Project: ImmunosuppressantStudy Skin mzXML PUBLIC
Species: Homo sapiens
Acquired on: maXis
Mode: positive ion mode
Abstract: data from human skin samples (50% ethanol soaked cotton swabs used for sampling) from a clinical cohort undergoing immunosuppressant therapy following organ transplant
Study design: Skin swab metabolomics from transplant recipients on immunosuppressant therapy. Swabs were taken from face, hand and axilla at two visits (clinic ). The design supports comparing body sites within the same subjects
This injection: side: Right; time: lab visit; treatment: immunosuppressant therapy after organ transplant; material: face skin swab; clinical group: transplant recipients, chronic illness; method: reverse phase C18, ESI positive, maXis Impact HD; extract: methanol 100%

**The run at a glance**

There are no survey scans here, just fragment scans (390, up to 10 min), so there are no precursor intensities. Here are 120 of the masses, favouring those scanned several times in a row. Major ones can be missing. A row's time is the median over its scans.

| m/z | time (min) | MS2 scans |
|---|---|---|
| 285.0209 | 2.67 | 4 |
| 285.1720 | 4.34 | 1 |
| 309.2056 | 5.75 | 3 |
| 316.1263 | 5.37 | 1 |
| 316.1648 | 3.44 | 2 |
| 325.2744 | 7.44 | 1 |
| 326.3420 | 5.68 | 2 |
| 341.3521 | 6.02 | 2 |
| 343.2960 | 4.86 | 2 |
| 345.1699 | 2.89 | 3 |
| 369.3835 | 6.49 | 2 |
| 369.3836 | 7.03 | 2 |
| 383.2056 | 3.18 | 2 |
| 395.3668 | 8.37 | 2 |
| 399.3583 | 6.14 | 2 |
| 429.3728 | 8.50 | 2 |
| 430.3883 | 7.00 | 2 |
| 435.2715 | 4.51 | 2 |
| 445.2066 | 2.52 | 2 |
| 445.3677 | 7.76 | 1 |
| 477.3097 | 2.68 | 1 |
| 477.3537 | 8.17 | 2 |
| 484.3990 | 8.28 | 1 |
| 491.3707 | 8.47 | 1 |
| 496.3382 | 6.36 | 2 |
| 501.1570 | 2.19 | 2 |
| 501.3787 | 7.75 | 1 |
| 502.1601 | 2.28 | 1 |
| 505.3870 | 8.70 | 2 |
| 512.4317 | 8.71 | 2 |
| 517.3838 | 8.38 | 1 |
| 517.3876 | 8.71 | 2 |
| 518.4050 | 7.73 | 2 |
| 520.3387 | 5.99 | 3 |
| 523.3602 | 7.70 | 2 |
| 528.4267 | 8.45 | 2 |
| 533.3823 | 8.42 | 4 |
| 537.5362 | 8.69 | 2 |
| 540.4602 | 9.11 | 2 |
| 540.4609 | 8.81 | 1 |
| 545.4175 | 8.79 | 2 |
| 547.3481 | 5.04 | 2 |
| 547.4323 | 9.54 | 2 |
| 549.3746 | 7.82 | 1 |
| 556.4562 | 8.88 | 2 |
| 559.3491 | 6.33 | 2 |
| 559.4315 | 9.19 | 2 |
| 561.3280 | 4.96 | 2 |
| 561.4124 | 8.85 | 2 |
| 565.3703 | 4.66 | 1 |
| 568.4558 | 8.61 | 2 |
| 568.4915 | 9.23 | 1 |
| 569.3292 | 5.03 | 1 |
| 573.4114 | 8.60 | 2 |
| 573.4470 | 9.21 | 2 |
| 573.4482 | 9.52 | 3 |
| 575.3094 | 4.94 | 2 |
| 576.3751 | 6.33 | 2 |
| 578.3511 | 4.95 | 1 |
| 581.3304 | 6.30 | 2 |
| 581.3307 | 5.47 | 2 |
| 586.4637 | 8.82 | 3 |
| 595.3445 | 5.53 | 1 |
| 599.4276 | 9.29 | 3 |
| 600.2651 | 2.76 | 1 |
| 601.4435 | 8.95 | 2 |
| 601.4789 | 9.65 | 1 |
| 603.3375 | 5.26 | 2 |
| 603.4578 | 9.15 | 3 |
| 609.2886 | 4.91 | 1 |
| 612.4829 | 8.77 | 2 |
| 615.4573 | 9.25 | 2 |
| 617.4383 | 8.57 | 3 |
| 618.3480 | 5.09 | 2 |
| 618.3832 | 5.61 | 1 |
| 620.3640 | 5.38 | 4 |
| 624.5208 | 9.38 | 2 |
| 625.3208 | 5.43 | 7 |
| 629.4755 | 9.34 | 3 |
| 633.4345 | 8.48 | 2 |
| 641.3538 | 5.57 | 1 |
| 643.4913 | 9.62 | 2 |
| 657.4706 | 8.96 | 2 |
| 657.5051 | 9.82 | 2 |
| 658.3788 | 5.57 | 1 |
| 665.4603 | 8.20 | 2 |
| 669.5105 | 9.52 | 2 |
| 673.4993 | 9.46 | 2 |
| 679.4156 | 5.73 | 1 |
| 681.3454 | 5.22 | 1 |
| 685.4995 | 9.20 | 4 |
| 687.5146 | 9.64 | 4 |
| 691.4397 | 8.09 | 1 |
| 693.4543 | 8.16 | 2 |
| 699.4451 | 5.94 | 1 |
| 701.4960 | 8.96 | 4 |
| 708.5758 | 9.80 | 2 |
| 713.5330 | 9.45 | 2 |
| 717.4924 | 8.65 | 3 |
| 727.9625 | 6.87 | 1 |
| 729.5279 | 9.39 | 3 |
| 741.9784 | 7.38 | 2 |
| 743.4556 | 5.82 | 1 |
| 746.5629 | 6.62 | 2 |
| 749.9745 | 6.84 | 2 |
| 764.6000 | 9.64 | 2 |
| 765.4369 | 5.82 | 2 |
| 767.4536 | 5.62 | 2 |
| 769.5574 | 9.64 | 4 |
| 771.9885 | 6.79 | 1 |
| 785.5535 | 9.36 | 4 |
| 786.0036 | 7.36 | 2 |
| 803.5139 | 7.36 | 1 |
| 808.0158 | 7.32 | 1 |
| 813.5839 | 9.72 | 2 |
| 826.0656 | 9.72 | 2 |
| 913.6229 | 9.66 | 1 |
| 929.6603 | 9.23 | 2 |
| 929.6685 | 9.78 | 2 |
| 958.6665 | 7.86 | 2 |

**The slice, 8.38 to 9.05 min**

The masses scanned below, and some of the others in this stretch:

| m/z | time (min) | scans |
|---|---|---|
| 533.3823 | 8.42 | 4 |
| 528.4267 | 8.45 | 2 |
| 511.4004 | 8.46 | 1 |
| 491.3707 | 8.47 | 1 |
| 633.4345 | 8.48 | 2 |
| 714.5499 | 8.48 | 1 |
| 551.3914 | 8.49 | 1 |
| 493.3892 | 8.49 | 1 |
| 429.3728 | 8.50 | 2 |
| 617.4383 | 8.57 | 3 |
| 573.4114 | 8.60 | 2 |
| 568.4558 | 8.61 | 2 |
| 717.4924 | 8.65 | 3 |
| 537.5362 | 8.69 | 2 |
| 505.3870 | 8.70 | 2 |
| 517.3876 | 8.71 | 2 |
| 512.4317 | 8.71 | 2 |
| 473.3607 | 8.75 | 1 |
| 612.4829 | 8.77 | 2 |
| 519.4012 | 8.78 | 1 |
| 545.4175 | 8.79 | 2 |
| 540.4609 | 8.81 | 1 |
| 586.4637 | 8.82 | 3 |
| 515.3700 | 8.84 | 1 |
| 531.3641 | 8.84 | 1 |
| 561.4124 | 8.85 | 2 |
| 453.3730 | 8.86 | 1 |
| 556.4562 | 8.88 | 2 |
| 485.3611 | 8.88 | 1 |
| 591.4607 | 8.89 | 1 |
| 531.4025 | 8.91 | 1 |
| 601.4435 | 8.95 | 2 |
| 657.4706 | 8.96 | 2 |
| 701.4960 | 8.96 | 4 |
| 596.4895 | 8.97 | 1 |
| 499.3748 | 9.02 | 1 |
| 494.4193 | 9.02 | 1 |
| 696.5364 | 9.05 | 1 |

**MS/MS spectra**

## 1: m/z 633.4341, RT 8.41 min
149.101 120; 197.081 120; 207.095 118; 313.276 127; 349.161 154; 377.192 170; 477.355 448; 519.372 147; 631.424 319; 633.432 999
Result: No confident match or formula.

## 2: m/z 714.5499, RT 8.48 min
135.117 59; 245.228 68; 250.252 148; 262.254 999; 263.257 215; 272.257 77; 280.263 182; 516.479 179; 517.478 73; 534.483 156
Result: A weak lead: HexCer 34:2;O3, C40H75NO9, [M+H]+. Confidence 0.52.

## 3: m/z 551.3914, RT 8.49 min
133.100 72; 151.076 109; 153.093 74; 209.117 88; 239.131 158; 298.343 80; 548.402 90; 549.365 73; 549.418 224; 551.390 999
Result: Tentative composition C30H56NaO7+. This ion alone may not settle the call.

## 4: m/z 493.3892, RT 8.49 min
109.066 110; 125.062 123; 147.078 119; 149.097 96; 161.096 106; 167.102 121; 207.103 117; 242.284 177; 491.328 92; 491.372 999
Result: Low-mass fragments fit 149.097 C10H13O+.

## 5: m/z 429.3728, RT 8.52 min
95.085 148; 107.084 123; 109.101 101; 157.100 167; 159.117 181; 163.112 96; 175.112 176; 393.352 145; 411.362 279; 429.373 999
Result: Precursor loses H2O to 411.362, 2 H2O to 393.352. Fragment formulas: 411.362 C29H47O+, 175.112 C12H15O+, 159.117 C12H15+, 95.085 C7H11+. [M+H]+ of C29H48O2; a weak lead is CCC(CCC(C)C1CCC2C3C(=O)C=C4CC(O)CCC4(C)C3CCC12C)C(C)C or something close to it. Confidence 0.50. Likely class: Steroids and steroid derivatives.
Possible structures for C29H48O2 [M+H]+ (probability): 24% CCC(CCC(C)C1CCC2C3C(=O)C=C4CC(O)CCC4(C)C3CCC12C)C(C)C; 10% 6alpha-hydroxystigmast-4-en-3-one, CCC(CCC(C)C1CCC2C3CC(O)C4=CC(=O)CCC4(C)C3CCC12C)C(C)C; 5% CCC(CCC(C)C1CCC2C3C(C=O)=C4CC(O)CCC4(C)C3CCC12C)C(C)C; 61% not listed

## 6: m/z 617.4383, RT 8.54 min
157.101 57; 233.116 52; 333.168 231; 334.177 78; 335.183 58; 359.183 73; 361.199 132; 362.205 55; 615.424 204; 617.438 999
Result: Low-mass fragments fit 157.101 C12H13+. Ranked ion formulas (unconfirmed): C35H62NaO7+ 0.15.

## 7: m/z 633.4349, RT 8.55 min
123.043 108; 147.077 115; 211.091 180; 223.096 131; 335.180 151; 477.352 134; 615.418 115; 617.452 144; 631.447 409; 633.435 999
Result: Unassigned.

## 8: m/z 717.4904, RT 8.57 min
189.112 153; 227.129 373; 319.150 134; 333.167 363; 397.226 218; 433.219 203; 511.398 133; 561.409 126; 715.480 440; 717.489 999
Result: Not annotated.

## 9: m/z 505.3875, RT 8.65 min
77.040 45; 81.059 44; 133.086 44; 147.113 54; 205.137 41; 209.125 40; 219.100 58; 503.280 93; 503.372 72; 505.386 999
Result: Fragments: 219.100 C13H15O3+, 77.040 C6H5+. Tentative composition C31H53O5+.

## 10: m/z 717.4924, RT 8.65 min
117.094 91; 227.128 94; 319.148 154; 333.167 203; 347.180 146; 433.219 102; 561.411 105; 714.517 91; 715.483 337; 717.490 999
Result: No confident match or formula.

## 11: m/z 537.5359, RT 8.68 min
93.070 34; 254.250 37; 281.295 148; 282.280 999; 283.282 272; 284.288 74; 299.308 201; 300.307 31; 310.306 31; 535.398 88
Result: Tentative composition C34H69N2O2+. A better scan would help confirm this. Confidence 0.72.
Possible structures for C34H68N2O2 [M+H]+ (probability): 25% N-[2-(hexadecanoylamino)ethyl]hexadecanamide, CCCCCCCCCCCCCCCC(=O)NCCNC(=O)CCCCCCCCCCCCCCC; 3% 2-hexyl-N-[2-(2-hexyldecanoylamino)ethyl]decanamide, CCCCCCCCC(CCCCCC)C(=O)NCCNC(=O)C(CCCCCC)CCCCCCCC; 72% not listed

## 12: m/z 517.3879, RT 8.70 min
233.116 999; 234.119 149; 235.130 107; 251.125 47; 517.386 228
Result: C30H54NaO5+; most likely C30H54O5 as [M+Na]+. No structure assigned. Confidence 0.88.

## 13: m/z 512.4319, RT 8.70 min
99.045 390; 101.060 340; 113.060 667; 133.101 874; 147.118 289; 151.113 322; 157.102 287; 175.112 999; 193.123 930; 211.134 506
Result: Elutes with scan 12, and together they fit one molecule, C30H54O5, as [M+Na]+ there and [M+NH4]+ here. That would make the ion C30H58NO5+.

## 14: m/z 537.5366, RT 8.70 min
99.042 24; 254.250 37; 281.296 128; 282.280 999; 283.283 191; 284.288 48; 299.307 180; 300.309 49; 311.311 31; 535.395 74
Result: Tentative composition C34H69N2O2+. A better scan would help confirm this. Confidence 0.72.
Possible structures for C34H68N2O2 [M+H]+ (probability): 25% N-[2-(hexadecanoylamino)ethyl]hexadecanamide, CCCCCCCCCCCCCCCC(=O)NCCNC(=O)CCCCCCCCCCCCCCC; 3% 2-hexyl-N-[2-(2-hexyldecanoylamino)ethyl]decanamide, CCCCCCCCC(CCCCCC)C(=O)NCCNC(=O)C(CCCCCC)CCCCCCCC; 72% not listed

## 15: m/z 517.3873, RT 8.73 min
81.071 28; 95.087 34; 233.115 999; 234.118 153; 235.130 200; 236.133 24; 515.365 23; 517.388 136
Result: C30H54NaO5+; most likely C30H54O5 as [M+Na]+. No structure assigned. Confidence 0.87.

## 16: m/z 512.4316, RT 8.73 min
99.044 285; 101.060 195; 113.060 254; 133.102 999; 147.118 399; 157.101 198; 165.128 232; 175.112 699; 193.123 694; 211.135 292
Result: Elutes with scan 12, and the two masses fit one molecule, C30H54O5, as [M+Na]+ there and [M+NH4]+ here. So this ion is probably C30H58NO5+.

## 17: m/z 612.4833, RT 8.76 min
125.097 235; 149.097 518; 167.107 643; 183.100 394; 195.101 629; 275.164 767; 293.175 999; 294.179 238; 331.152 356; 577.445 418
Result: Precursor loses H2O + NH3 to 577.445. Tentative composition C35H66NO7+. A better scan would help confirm this. Confidence 0.74.
Possible structures for C35H62O7 [M+NH4]+ (probability): 9% mosin B, CCCCCCCCCCCCC(O)C1CCC(C(O)CCCCCC(=O)CCCCC(O)CC2=CC(C)OC2=O)O1; 5% Annonacinone, CCCCCCCCCCCCC(O)C1CCC(C(O)CCCCC(=O)CCCCCC(O)CC2=CC(C)OC2=O)O1; 4% Molvizarin, CCCCCCCCCCC(O)C1CCC(C2CCC(C(O)CCCCCCCCC(O)CC3=CC(C)OC3=O)O2)O1; 82% not listed

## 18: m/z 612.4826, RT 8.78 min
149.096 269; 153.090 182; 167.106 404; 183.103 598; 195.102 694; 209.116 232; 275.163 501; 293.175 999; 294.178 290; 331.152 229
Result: Tentative composition C35H66NO7+. A better scan would help confirm this. Confidence 0.74.
Possible structures for C35H62O7 [M+NH4]+ (probability): 9% mosin B, CCCCCCCCCCCCC(O)C1CCC(C(O)CCCCCC(=O)CCCCC(O)CC2=CC(C)OC2=O)O1; 5% Annonacinone, CCCCCCCCCCCCC(O)C1CCC(C(O)CCCCC(=O)CCCCCC(O)CC2=CC(C)OC2=O)O1; 4% Molvizarin, CCCCCCCCCCC(O)C1CCC(C2CCC(C(O)CCCCCCCCC(O)CC3=CC(C)OC3=O)O2)O1; 82% not listed

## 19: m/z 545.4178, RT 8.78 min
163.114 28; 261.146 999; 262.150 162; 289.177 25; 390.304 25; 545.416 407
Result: Tentative composition C32H58NaO5+. Confidence 0.80.

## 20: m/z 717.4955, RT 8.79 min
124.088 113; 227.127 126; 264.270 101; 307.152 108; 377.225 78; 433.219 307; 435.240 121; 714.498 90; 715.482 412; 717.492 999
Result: Not annotated.

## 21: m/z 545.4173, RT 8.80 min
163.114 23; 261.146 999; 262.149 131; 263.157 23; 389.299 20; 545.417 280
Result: C32H58NaO5+; most likely C32H58O5 as [M+Na]+. No structure assigned. Confidence 0.88.
Possible structures for C32H58O5 [M+Na]+ (probability): 4% CCCCCCCCCCCCCCCCCC(=O)OC1CCC(C)C23OC(C)C(CC(O)C12C)C3O (in silico); 3% CCCCCCCCCCCCCCCCCC(=O)OC1CCC(O)C2CC(=O)OC(C)CCCCC12 (in silico); 3% CCCCCCCCCCCCCCCCCOC1OC2OC3(C)CCC4C(C)CCC(C1C)C24OO3 (in silico); 90% not listed

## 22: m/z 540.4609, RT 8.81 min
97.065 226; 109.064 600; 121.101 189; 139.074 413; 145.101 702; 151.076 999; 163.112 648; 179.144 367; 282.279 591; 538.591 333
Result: Appears at about the same time as scan 21, and together they fit one molecule, C32H58O5, as [M+Na]+ there and [M+NH4]+ here. The ion is then C32H62NO5+.

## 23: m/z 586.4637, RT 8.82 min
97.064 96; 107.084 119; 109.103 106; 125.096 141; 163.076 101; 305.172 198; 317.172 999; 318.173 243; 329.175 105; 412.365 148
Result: Tentative composition C40H60NO2+. A better scan would help confirm this. Some main peaks are unassigned, so the spectrum may be mixed.

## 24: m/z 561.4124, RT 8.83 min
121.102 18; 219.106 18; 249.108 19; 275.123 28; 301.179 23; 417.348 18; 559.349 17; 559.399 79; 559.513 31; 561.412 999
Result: Tentative composition C32H58NaO6+. This ion alone may not settle the call.

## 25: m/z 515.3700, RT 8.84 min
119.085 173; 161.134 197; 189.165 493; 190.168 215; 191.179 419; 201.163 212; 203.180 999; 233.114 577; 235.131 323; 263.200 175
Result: No annotation.

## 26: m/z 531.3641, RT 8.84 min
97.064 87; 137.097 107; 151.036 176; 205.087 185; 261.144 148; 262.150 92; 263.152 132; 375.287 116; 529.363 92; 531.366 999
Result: Tentative composition C30H52NaO6+. A better scan would help confirm this.

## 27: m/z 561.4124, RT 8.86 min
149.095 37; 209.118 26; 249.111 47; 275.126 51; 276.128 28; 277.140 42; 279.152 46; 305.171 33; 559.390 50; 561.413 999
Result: Tentative composition C32H58NaO6+. This ion alone may not settle the call.

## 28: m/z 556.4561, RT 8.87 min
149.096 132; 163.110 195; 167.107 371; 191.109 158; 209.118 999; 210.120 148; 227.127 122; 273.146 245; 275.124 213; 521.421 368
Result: Precursor loses H2O + NH3 to 521.421. C32H62NO6+; most likely C32H58O6 as [M+NH4]+. No structure assigned. A better scan would help confirm this. Confidence 0.72.

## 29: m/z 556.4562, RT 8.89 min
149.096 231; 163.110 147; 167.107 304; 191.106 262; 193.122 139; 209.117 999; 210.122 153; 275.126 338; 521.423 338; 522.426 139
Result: Tentative composition C32H62NO6+. Confidence 0.58.

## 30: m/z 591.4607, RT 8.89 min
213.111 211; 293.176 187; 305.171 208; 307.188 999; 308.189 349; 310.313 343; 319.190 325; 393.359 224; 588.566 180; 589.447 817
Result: No annotation.

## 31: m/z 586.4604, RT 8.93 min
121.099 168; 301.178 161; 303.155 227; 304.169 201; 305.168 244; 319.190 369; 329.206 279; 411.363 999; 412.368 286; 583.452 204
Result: Tentative composition C40H60NO2+. A better scan would help confirm this.

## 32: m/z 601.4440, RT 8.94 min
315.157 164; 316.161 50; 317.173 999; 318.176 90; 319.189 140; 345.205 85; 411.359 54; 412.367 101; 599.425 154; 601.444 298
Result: Tentative composition C37H61O6+. A better scan would help confirm this.

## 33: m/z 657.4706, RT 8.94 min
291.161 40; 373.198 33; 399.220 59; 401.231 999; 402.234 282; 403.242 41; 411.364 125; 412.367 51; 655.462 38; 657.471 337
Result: C38H66NaO7+; most likely C38H66O7 as [M+Na]+. No structure assigned. A better scan would help confirm this. Confidence 0.88.

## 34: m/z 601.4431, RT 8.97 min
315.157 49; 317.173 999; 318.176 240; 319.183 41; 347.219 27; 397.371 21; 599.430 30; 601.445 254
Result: Tentative composition C37H61O6+. A better scan would help confirm this. Confidence 0.73.

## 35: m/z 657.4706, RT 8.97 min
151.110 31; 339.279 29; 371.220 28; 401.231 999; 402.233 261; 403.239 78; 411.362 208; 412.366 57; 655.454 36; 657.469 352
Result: C38H66NaO7+; most likely C38H66O7 as [M+Na]+. No structure assigned. A better scan would help confirm this. Confidence 0.83.

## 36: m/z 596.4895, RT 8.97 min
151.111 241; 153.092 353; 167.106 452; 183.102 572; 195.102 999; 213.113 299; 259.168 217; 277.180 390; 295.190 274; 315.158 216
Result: Assigned product ions: 277.180 C17H25O3+, 195.102 C11H15O3+, 183.102 C10H15O3+, 167.106 C10H15O2+. C35H66NO6+; most likely C35H62O6 as [M+NH4]+. No structure assigned. Confidence 0.81.

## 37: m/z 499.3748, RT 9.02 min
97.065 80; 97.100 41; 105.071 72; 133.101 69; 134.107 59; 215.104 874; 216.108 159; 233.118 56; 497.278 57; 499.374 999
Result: Fragment formulas: 215.104 C9H15N2O4+, 133.101 C10H13+, 105.071 C8H9+, 97.065 C6H9O+. Tentative composition C27H51N2O6+. Confidence 0.66.

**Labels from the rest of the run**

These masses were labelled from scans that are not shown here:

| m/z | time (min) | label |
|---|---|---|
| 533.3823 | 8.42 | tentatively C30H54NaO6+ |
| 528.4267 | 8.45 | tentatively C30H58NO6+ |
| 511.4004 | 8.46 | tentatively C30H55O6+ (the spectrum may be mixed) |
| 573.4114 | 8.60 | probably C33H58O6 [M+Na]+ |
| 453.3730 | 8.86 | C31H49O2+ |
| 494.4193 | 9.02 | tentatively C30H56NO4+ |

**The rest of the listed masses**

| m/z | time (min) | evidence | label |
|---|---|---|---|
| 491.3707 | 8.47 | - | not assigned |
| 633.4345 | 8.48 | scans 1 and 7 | not assigned |
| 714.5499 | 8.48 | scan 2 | tentatively HexCer 34:2;O3, C40H75NO9 [M+H]+ |
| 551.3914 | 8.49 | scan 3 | tentatively C30H56NaO7+ |
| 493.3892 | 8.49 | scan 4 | not assigned |
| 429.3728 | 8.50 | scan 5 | tentatively CCC(CCC(C)C1CCC2C3C(=O)C=C4CC(O)CCC4(C)C3CCC12C)C(C)C or an isomer, C29H48O2 [M+H]+ |
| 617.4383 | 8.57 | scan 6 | not assigned |
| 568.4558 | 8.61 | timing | probably [M+NH4]+ of the molecule that gives 573.4114 (C33H58O6) |
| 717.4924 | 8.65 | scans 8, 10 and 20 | not assigned |
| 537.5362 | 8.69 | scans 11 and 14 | tentatively C34H69N2O2+ |
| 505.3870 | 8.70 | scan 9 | tentatively C31H53O5+ |
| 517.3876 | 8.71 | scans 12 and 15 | probably C30H54O5 [M+Na]+ |
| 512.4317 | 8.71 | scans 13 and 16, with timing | probably [M+NH4]+ of the molecule that gives 517.3876 (C30H54O5) |
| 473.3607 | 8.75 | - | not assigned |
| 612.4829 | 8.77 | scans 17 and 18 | tentatively C35H66NO7+ |
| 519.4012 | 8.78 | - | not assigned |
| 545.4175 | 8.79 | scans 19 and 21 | probably C32H58O5 [M+Na]+ |
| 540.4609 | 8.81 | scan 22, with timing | probably [M+NH4]+ of the molecule that gives 545.4175 (C32H58O5) |
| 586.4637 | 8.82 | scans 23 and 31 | tentatively C40H60NO2+ (the spectrum may be mixed) |
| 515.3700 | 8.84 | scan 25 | not assigned |
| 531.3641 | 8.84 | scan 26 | tentatively C30H52NaO6+ |
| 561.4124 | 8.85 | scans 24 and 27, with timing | probably [M+Na]+ of the molecule that gives 556.4562 (C32H58O6) |
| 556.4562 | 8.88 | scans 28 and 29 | probably C32H58O6 [M+NH4]+ |
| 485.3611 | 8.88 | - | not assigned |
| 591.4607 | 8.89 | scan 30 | not assigned |
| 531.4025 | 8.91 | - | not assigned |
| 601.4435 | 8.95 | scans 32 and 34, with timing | tentatively C37H61O6+, though it may just be [M+Na]+ of the molecule that gives 596.4895 (C35H62O6) |
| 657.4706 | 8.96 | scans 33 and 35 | probably C38H66O7 [M+Na]+ |
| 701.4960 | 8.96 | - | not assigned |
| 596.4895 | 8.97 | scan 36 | probably C35H62O6 [M+NH4]+ |
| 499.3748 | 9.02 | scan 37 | tentatively C27H51N2O6+ |
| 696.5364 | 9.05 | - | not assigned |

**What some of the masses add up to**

- At 8.60 min, 2 masses probably come from one molecule, C33H58O6: 573.4114 [M+Na]+ and 568.4558 [M+NH4]+.
- At 8.71 min, 2 masses probably come from one molecule, C30H54O5: 517.3876 [M+Na]+ and 512.4317 [M+NH4]+.
- At 8.79 min, 2 masses probably come from one molecule, C32H58O5: 545.4175 [M+Na]+ and 540.4609 [M+NH4]+.
- At 8.88 min, 2 masses probably come from one molecule, C32H58O6: 556.4562 [M+NH4]+ and 561.4124 [M+Na]+.